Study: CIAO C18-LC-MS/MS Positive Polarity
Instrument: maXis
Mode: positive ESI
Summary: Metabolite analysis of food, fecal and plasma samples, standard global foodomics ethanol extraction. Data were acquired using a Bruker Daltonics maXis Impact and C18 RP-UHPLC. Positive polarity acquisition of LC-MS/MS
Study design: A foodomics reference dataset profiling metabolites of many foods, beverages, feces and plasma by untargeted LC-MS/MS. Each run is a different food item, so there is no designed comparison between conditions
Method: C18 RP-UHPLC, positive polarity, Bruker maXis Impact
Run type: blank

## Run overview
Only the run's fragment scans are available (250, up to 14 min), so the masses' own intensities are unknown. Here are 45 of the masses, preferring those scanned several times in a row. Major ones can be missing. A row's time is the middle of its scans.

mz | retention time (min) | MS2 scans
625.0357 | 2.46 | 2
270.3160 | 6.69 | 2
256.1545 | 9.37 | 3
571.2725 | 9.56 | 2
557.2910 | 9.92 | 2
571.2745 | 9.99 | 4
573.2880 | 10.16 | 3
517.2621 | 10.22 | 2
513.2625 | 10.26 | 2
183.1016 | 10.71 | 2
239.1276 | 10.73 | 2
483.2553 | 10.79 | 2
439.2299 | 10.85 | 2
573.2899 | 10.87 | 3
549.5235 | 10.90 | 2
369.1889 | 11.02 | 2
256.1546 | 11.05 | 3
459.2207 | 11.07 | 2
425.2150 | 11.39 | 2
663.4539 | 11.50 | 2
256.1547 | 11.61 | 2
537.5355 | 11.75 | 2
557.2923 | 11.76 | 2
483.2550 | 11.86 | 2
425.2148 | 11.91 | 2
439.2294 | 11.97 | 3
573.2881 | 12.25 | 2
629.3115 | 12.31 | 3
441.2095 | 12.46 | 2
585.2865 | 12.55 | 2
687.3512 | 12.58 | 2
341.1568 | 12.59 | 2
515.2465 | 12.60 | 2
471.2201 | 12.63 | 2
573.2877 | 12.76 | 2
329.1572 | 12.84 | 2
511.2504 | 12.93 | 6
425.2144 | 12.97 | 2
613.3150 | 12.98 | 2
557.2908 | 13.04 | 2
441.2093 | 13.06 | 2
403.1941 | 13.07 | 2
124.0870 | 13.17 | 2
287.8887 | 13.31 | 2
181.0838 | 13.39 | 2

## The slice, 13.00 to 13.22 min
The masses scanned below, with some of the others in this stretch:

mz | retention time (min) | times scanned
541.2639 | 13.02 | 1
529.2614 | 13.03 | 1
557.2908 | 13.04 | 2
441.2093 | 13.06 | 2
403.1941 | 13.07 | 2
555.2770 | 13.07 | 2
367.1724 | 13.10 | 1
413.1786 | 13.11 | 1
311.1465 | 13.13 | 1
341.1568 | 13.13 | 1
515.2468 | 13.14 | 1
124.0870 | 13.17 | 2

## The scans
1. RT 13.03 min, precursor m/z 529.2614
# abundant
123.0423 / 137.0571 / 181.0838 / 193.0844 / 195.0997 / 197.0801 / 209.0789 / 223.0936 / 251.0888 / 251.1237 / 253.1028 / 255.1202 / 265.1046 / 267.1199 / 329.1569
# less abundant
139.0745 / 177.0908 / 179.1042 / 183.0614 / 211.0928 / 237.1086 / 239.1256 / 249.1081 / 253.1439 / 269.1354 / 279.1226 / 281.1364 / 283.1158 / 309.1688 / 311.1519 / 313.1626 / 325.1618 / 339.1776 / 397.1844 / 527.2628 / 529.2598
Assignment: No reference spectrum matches. Formula candidates: C24H42NaO11+, score 0.16.

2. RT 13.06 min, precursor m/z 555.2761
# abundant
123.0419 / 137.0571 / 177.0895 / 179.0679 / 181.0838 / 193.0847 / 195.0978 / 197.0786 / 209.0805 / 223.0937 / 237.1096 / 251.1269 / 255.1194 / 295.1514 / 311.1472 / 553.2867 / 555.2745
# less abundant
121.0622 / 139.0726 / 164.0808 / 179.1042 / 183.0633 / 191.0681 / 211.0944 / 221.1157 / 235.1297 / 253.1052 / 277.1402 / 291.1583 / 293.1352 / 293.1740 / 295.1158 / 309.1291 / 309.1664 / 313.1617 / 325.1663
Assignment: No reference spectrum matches. Formula candidates: C26H44NaO11+, score 0.11.

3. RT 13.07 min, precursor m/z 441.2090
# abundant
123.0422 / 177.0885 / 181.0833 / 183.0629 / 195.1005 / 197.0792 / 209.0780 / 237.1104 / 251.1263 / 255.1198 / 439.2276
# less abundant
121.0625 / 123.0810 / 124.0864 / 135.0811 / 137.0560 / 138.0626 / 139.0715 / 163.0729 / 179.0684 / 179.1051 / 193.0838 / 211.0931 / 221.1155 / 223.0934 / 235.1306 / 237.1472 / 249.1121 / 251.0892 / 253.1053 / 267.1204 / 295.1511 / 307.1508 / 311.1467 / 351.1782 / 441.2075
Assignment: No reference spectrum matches. Formula: undetermined. Small ions: 135.0811 C9H11O+, 124.0864 C6H10N3+.

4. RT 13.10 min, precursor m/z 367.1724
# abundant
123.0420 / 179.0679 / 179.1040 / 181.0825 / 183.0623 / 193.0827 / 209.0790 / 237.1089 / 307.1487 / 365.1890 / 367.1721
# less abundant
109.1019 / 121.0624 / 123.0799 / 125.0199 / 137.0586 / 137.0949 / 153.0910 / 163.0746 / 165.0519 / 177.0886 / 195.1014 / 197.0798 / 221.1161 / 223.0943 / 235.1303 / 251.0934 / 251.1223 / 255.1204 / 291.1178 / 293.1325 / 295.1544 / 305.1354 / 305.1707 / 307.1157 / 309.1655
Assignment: Ion formula probably C17H28NaO7+. The call may need more than this one scan.
Annotated peaks: 367.1721 = C17H28NaO7+ precursor; 309.1655 = C15H26NaO5+ (loss of C2H2O2); 307.1157 = C14H20NaO6+ (loss of C3H8O); 305.1707 = C16H26NaO4+ (loss of CH2O3); 305.1354 = C15H22NaO5+ (loss of C2H6O2); 165.0519 = C7H10NaO3+; 163.0746 = C10H11O2+; 153.0910 = C9H13O2+; 125.0199 = C4H6NaO3+; 109.1019 = C8H13+

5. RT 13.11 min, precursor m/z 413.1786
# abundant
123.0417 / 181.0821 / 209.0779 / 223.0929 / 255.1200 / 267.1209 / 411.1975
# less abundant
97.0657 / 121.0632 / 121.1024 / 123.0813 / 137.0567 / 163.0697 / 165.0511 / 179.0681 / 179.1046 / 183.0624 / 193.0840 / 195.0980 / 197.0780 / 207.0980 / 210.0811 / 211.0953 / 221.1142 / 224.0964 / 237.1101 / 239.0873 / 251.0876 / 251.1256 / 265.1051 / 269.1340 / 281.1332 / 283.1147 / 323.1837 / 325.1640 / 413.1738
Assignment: C18H30NaO9+; most likely C18H30O9 as [M+Na]+. No structure assigned. A better scan would help confirm this.
Annotated peaks: 413.1738 = C18H30NaO9+ precursor; 283.1147 = C12H20NaO6+ (loss of C6H10O3); 269.1340 = C12H22NaO5+ (loss of C6H8O4); 265.1051 = C12H18NaO5+ (loss of C6H12O4); 251.1256 = C12H20NaO4+ (loss of C6H10O5); 251.0876 = C11H16NaO5+ (loss of C7H14O4); 239.0873 = C10H16NaO5+ (loss of C8H14O4); 221.1142 = C11H18NaO3+ (loss of C7H12O6); 207.0980 = C10H16NaO3+; 165.0511 = C7H10NaO3+; 97.0657 = C6H9O+

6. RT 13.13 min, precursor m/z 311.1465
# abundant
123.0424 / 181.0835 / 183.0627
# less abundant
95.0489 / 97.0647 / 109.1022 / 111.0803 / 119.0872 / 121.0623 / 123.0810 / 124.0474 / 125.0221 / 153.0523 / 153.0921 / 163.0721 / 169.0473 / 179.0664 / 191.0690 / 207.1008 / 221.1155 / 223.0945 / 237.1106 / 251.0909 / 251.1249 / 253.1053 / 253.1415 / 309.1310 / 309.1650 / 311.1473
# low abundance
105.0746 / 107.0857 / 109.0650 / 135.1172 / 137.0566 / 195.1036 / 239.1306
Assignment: Ion formula probably C14H24NaO6+. The call may need more than this one scan.
Annotated peaks: 311.1473 = C14H24NaO6+ precursor; 251.1249 = C12H20NaO4+ (loss of C2H4O2); 207.1008 = C12H15O3+; 169.0473 = C6H10NaO4+ (loss of C8H14O2); 163.0721 = C8H12NaO2+ (loss of C6H12O4); 153.0523 = C6H10NaO3+ (loss of C8H14O3); 135.1172 = C10H15+ (loss of C4H9NaO6); 125.0221 = C6H5O3+; 111.0803 = C7H11O+; 109.1022 = C8H13+; 109.0650 = C7H9O+; 107.0857 = C8H11+; 97.0647 = C6H9O+; 95.0489 = C6H7O+

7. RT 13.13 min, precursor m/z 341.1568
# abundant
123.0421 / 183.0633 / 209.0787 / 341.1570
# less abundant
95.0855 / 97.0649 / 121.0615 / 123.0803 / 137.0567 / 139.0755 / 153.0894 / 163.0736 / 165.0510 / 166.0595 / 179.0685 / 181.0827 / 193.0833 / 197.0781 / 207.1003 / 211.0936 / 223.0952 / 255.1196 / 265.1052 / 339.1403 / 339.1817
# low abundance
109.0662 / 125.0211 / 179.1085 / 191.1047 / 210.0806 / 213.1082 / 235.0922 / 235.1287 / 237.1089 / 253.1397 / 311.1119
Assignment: Ion formula probably C15H26NaO7+. This ion alone may not settle the call.
Annotated peaks: 341.1570 = C15H26NaO7+ precursor; 311.1119 = C13H20NaO7+ (loss of C2H6); 253.1397 = C12H22NaO4+ (loss of C3H4O3); 235.0922 = C11H16NaO4+ (loss of C4H10O3); 213.1082 = C9H18NaO4+ (loss of C6H8O3); 211.0936 = C9H16NaO4+ (loss of C6H10O3); 191.1047 = C10H16NaO2+ (loss of C5H10O5); 165.0510 = C7H10NaO3+ (loss of C8H16O4); 163.0736 = C8H12NaO2+ (loss of C7H14O5); 153.0894 = C7H14NaO2+ (loss of C8H12O5); 139.0755 = C8H11O2+; 125.0211 = C4H6NaO3+; 97.0649 = C6H9O+; 95.0855 = C7H11+

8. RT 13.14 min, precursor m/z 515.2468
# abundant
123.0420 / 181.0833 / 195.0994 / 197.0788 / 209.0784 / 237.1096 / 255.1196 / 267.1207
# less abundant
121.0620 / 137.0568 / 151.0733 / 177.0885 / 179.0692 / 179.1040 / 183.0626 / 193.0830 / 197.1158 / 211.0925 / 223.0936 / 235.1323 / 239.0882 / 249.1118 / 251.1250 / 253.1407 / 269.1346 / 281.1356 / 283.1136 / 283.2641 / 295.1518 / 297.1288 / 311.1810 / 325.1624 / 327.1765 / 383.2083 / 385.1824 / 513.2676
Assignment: Ion formula probably C21H35N6O9+. The call may need more than this one scan.
Annotated peaks: 385.1824 = C15H25N6O6+ (loss of C6H10O3)

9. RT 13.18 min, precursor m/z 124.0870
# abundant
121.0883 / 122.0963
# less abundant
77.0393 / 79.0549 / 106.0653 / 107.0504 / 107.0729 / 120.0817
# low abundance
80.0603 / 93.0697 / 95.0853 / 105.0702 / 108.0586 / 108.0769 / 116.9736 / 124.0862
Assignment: Ion formula probably C6H10N3+. May be an in-source fragment. Much of the strong signal is not assigned to this ion.

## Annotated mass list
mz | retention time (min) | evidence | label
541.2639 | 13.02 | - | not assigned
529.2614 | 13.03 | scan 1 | not assigned
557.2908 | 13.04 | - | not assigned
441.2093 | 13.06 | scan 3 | not assigned
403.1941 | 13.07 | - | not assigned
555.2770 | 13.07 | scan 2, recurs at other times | not assigned (perhaps background, or a peak's tail)
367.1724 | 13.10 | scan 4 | tentatively C17H28NaO7+
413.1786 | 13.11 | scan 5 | probably C18H30O9 [M+Na]+
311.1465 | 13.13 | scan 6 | tentatively C14H24NaO6+
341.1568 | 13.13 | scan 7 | tentatively C15H26NaO7+
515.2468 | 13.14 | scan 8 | tentatively C21H35N6O9+
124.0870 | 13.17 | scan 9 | tentatively C6H10N3+ (the spectrum may be mixed)